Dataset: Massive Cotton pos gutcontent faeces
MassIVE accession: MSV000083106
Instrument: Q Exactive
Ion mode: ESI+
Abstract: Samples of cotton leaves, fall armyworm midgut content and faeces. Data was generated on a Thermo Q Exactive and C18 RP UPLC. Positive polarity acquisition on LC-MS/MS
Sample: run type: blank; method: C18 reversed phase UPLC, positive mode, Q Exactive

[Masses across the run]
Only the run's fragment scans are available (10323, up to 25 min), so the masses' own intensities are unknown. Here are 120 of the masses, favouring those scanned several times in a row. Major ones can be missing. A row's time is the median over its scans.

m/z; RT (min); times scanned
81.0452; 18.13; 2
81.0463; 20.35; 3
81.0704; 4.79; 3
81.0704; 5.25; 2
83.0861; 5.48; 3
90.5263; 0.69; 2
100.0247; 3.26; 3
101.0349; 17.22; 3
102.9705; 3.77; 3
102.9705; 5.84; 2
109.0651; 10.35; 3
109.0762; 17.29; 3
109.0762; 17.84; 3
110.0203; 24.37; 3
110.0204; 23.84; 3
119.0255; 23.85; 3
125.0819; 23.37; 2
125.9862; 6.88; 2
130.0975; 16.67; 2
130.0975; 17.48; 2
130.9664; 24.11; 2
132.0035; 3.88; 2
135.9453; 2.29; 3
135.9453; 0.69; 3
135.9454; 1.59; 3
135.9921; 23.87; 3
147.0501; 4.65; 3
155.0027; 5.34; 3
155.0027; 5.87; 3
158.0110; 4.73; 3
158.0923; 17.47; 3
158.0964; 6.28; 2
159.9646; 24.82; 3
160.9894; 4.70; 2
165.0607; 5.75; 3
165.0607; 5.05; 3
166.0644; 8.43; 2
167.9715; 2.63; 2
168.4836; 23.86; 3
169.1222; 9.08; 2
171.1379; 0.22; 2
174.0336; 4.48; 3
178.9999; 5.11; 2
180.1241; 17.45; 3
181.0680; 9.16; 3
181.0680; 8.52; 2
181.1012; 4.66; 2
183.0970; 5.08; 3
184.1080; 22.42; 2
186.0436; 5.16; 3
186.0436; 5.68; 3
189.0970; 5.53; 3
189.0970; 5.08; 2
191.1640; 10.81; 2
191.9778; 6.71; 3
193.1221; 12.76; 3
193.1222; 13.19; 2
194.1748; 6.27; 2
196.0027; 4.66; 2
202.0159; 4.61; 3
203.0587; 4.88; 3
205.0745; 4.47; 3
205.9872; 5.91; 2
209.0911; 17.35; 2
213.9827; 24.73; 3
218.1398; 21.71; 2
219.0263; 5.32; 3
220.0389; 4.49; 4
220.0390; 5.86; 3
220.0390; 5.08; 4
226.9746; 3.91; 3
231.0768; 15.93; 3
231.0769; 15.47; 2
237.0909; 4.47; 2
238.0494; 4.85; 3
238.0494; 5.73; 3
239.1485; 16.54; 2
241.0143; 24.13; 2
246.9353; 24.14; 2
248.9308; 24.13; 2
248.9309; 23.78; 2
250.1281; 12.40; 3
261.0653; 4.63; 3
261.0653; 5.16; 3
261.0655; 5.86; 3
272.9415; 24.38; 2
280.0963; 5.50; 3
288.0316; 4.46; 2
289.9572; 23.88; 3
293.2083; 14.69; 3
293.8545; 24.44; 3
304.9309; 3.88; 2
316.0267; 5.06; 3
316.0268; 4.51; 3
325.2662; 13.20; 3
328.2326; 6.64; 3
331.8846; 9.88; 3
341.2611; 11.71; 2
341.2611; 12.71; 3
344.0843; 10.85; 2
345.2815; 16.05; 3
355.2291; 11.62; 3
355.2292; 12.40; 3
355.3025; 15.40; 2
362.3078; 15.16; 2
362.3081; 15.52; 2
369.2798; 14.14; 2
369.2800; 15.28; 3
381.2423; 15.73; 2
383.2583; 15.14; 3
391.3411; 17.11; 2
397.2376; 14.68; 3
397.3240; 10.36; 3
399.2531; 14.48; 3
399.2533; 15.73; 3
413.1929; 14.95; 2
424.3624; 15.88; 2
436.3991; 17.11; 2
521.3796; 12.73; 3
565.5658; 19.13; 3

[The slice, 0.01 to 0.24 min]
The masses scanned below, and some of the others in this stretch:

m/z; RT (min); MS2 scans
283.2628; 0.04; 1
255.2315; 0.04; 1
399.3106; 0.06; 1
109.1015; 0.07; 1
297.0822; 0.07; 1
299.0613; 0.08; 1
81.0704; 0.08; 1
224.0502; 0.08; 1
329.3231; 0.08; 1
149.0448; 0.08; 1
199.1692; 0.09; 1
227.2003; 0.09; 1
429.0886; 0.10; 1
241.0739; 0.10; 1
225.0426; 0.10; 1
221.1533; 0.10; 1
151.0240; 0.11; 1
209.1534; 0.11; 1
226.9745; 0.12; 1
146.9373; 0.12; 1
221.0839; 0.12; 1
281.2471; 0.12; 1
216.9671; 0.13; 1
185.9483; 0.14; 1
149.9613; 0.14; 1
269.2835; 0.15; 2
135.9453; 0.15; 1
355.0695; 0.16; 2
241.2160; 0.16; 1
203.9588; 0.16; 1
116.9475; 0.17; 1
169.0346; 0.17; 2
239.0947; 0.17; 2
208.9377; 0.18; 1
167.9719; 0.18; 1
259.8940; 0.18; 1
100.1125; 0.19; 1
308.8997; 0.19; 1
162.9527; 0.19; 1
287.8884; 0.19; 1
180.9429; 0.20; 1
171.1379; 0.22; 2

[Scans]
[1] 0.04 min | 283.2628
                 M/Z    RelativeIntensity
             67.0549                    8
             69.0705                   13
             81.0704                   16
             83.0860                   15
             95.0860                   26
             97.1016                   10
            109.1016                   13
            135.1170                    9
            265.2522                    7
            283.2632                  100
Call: C18H35O2+; most likely C18H34O2 as [M+H]+. No structure assigned. Estimated probability 0.82.
Annotated peaks: 67.0549 C5H7+; 69.0705 C5H9+; 81.0704 C6H9+; 83.0860 C6H11+; 95.0860 C7H11+ (loss of C11H24O2); 97.1016 C7H13+ (loss of C11H22O2); 109.1016 C8H13+ (loss of C10H22O2); 135.1170 C10H15+; 283.2632 C18H35O2+ (precursor)

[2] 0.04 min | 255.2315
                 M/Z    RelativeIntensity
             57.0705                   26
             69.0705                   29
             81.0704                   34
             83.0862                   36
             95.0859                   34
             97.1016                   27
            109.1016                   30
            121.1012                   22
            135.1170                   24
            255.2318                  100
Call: Composition C16H31O2+; not identified further. Estimated probability 1.00.
Annotated peaks: 57.0705 C4H9+ (loss of C12H22O2); 69.0705 C5H9+ (loss of C11H22O2); 81.0704 C6H9+ (loss of C10H22O2); 83.0862 C6H11+ (loss of C10H20O2); 95.0859 C7H11+ (loss of C9H20O2); 97.1016 C7H13+ (loss of C9H18O2); 109.1016 C8H13+ (loss of C8H18O2); 121.1012 C9H13+; 135.1170 C10H15+; 255.2318 C16H31O2+ (precursor)

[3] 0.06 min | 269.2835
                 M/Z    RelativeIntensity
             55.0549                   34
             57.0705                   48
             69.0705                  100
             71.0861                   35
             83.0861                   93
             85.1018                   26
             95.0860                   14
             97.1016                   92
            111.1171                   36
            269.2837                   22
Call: Tentatively the lipid FOH 18:1 (C18H36O, [M+H]+). Estimated probability 0.58.
Annotated peaks: 55.0549 C4H7+; 57.0705 C4H9+; 69.0705 C5H9+; 71.0861 C5H11+ (loss of C13H26O); 83.0861 C6H11+ (loss of C12H26O); 85.1018 C6H13+ (loss of C12H24O); 95.0860 C7H11+; 97.1016 C7H13+ (loss of C11H24O); 111.1171 C8H15+ (loss of C10H22O); 269.2837 C18H37O+ (precursor)

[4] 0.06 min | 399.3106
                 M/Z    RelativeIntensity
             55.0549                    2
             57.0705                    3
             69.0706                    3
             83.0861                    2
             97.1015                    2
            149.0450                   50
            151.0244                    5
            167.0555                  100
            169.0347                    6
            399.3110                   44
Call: Reads as siloxane background ion. Estimated probability 0.95.

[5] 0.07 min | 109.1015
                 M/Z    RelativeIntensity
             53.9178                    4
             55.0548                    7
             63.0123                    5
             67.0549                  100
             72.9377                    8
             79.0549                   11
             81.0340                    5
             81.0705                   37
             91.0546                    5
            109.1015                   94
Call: Composition C8H13+; not identified further. Possibly formed in the source. Estimated probability 1.00.
Annotated peaks: 55.0548 C4H7+ (loss of C4H6); 67.0549 C5H7+ (loss of C3H6); 79.0549 C6H7+ (loss of C2H6); 81.0705 C6H9+ (loss of C2H4); 109.1015 C8H13+ (precursor)

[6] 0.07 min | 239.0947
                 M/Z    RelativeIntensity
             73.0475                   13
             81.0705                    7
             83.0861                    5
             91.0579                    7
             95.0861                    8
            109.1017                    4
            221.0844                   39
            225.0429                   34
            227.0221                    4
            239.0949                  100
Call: Probably not a sample metabolite as such: magnesium adduct ion, MgC11H19O2S+. Estimated probability 0.96.

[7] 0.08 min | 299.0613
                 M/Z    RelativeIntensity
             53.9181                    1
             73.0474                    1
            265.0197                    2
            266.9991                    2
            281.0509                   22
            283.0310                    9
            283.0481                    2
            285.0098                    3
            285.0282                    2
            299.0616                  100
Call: Reads as metal adduct ion. Estimated probability 0.75.

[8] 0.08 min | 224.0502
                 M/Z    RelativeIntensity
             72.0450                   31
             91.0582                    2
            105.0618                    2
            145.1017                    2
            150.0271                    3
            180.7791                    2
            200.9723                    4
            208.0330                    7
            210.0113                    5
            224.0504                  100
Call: Low-mass fragments fit 72.0450 C3H6NO+. No confident formula. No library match.

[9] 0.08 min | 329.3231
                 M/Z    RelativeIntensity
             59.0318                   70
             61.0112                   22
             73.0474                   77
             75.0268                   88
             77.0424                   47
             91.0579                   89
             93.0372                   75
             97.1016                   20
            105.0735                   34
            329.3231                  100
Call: Low-mass fragments fit 97.1016 C7H13+. No confident formula. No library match.

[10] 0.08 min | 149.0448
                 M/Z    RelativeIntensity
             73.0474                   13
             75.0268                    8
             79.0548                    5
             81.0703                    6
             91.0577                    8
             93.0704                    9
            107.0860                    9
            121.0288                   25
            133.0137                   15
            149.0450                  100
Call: Low-mass fragments fit 79.0548 C6H7+. No confident formula. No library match.

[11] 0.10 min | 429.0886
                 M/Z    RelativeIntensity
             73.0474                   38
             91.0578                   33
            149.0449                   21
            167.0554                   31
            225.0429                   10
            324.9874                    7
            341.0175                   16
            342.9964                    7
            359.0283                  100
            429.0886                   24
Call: Reads as siloxane background ion. Estimated probability 0.95.

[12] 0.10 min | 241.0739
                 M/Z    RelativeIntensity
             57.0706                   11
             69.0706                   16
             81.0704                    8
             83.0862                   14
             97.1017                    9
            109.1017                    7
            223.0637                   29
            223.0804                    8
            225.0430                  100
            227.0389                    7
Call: Reads as siloxane background ion. Estimated probability 0.95.

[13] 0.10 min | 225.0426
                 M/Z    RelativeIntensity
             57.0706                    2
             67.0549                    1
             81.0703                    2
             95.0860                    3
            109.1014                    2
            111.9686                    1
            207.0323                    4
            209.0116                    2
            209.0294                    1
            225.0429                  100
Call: Precursor loses H2O to 207.0323. Low-mass fragments fit 81.0703 C6H9+, 67.0549 C5H7+, 57.0706 C4H9+. No confident formula. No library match.

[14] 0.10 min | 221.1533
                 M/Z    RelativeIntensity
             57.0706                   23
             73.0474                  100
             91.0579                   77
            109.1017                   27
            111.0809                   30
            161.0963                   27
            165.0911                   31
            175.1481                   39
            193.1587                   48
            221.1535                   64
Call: Composition C14H21O2+; not identified further. Estimated probability 1.00.
Annotated peaks: 57.0706 C4H9+ (loss of C10H12O2); 109.1017 C8H13+ (loss of C6H8O2); 111.0809 C7H11O+ (loss of C7H10O); 161.0963 C11H13O+ (loss of C3H8O); 165.0911 C10H13O2+ (loss of C4H8); 175.1481 C13H19+ (loss of CH2O2); 193.1587 C13H21O+ (loss of CO); 221.1535 C14H21O2+ (precursor)

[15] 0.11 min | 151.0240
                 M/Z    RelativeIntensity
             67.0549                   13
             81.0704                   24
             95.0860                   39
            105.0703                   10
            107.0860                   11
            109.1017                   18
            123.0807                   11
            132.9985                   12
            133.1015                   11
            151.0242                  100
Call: No confident formula. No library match.

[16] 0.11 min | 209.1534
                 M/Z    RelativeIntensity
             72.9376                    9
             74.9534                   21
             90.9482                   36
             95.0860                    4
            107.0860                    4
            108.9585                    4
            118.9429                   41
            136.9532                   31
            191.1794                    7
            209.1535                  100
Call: Ion formula probably C13H21O2+. Some main peaks are unassigned, so the spectrum may be mixed.

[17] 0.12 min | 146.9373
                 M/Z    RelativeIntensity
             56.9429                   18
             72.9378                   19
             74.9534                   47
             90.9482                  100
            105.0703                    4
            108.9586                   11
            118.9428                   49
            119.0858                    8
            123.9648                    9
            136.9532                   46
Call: Reads as inorganic or metal-containing ion. Estimated probability 0.80.

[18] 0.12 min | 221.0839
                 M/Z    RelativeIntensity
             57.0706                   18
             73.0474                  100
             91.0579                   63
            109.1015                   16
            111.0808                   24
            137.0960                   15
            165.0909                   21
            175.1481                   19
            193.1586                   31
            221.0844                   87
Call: Low-mass fragments fit 111.0808 C7H11O+, 109.1015 C8H13+, 57.0706 C4H9+. No confident formula. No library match.

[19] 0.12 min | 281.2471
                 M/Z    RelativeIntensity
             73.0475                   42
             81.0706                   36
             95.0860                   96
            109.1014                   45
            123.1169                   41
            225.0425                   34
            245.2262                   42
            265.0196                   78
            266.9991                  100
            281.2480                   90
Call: Composition C18H33O2+; not identified further. Estimated probability 1.00.
Annotated peaks: 81.0706 C6H9+; 95.0860 C7H11+ (loss of C11H22O2); 109.1014 C8H13+ (loss of C10H20O2); 123.1169 C9H15+ (loss of C9H18O2); 245.2262 C18H29+ (loss of 2 H2O); 281.2480 C18H33O2+ (precursor)

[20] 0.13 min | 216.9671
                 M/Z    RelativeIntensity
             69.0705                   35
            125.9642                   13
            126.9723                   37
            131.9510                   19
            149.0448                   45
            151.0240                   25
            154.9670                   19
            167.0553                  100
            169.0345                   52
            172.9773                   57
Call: Precursor loses CO2 to 172.9773. No confident formula. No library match.

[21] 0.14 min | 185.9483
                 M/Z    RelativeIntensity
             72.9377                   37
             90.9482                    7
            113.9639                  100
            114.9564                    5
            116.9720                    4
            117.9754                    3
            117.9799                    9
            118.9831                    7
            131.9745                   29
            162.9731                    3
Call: Reads as inorganic or metal-containing ion. Estimated probability 0.80.

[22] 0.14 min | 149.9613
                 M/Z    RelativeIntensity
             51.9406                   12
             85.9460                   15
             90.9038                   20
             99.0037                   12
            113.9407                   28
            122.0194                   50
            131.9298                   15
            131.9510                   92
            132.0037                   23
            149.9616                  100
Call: Precursor loses H2O to 131.9510, 2 H2O to 113.9407, CH2O2 + H2O to 85.9460. No confident formula. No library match.

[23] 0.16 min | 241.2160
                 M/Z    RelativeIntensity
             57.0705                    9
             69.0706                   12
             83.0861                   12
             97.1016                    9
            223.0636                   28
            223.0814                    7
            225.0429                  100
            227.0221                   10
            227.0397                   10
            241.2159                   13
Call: Ion formula probably C15H29O2+. Some main peaks are unassigned, so the spectrum may be mixed.

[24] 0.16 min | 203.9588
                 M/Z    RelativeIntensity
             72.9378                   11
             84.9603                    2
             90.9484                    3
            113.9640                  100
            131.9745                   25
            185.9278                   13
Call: Reads as inorganic or metal-containing ion. Estimated probability 0.80.

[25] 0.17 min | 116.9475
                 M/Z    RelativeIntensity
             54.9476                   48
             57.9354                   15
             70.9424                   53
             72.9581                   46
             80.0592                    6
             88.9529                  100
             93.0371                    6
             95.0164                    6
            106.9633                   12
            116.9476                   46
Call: Reads as inorganic or metal-containing ion. Estimated probability 0.65.

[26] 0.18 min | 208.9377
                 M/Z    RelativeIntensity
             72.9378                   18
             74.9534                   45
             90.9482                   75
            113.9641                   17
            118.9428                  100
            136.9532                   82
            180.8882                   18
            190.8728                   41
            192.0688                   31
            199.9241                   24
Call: Reads as inorganic or metal-containing ion. Estimated probability 0.65.

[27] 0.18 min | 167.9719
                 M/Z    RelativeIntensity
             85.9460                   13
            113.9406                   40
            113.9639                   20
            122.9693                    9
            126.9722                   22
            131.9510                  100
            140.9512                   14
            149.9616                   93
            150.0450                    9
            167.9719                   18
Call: Reads as inorganic or metal-containing ion. Estimated probability 0.80.

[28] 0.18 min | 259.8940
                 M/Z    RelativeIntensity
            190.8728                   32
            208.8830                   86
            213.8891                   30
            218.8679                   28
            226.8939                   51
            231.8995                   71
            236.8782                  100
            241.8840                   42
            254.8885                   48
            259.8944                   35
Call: Reads as inorganic or metal-containing ion. Estimated probability 0.80.

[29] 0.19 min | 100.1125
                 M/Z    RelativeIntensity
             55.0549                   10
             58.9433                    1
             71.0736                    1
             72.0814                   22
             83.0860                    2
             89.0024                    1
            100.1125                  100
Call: C6H14N+; most likely C6H13N as [M+H]+. No structure assigned. Estimated probability 0.90.
Annotated peaks: 55.0549 C4H7+ (loss of C2H7N); 72.0814 C4H10N+ (loss of C2H4); 83.0860 C6H11+ (loss of NH3); 100.1125 C6H14N+ (precursor)
Structure candidates for C6H13N [M+H]+, most likely first: Hexamethyleneimine, C1CCCNCC1 (16%); CC1CCCCN1 (8%); not listed (76%)

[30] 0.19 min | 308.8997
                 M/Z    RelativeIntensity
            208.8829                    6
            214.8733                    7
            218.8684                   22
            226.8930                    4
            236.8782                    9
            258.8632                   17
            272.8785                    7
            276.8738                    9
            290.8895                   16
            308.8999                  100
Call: Reads as inorganic or metal-containing ion. Estimated probability 0.65.

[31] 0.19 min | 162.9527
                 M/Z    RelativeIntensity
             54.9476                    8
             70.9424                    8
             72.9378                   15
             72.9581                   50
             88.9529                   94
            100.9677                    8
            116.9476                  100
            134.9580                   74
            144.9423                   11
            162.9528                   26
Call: Reads as inorganic or metal-containing ion. Estimated probability 0.65.

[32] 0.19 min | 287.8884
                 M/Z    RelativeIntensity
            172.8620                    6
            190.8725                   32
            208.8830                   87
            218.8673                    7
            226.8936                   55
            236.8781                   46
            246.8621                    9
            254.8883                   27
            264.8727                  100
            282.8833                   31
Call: Reads as inorganic or metal-containing ion. Estimated probability 0.80.

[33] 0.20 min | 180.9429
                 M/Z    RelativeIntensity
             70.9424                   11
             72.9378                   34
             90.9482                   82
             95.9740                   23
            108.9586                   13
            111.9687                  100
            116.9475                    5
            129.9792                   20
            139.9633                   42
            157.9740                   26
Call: Reads as inorganic or metal-containing ion. Estimated probability 0.80.

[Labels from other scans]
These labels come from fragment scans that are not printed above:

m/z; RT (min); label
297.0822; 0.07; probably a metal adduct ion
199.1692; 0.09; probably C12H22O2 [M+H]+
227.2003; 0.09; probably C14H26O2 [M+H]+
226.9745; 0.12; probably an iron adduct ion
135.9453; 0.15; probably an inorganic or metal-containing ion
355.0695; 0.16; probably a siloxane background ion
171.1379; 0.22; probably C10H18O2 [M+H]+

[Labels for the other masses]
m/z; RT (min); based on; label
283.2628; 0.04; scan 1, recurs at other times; probably C18H34O2 [M+H]+ (perhaps background, or a peak's tail)
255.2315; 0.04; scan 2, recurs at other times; C16H31O2+ (perhaps background, or a peak's tail)
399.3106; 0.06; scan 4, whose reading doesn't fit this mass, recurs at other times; unknown (perhaps background, or a peak's tail)
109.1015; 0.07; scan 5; C8H13+
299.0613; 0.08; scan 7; probably a metal adduct ion
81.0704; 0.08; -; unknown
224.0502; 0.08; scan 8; unknown
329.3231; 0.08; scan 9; unknown
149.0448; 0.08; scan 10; unknown
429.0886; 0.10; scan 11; probably a siloxane background ion
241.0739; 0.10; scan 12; probably a siloxane background ion
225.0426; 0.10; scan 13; unknown
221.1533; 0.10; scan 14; C14H21O2+
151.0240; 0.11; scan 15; unknown
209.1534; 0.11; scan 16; tentatively C13H21O2+ (the spectrum may be mixed)
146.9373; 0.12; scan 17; probably an inorganic or metal-containing ion
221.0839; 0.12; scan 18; unknown
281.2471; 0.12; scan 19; C18H33O2+
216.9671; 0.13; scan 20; unknown
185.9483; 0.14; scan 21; probably an inorganic or metal-containing ion
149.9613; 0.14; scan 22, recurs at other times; unknown (perhaps background, or a peak's tail)
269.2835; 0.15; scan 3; tentatively FOH 18:1, C18H36O [M+H]+
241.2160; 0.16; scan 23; tentatively C15H29O2+ (the spectrum may be mixed)
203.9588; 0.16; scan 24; probably an inorganic or metal-containing ion
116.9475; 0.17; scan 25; probably an inorganic or metal-containing ion
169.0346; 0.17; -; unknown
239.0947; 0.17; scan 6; probably a magnesium adduct ion
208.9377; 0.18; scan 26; probably an inorganic or metal-containing ion
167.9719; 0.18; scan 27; probably an inorganic or metal-containing ion
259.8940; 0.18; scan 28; probably an inorganic or metal-containing ion
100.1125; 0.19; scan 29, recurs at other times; probably C6H13N [M+H]+ (perhaps background, or a peak's tail)
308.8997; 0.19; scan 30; probably an inorganic or metal-containing ion
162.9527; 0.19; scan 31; probably an inorganic or metal-containing ion
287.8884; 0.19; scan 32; probably an inorganic or metal-containing ion
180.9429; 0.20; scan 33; probably an inorganic or metal-containing ion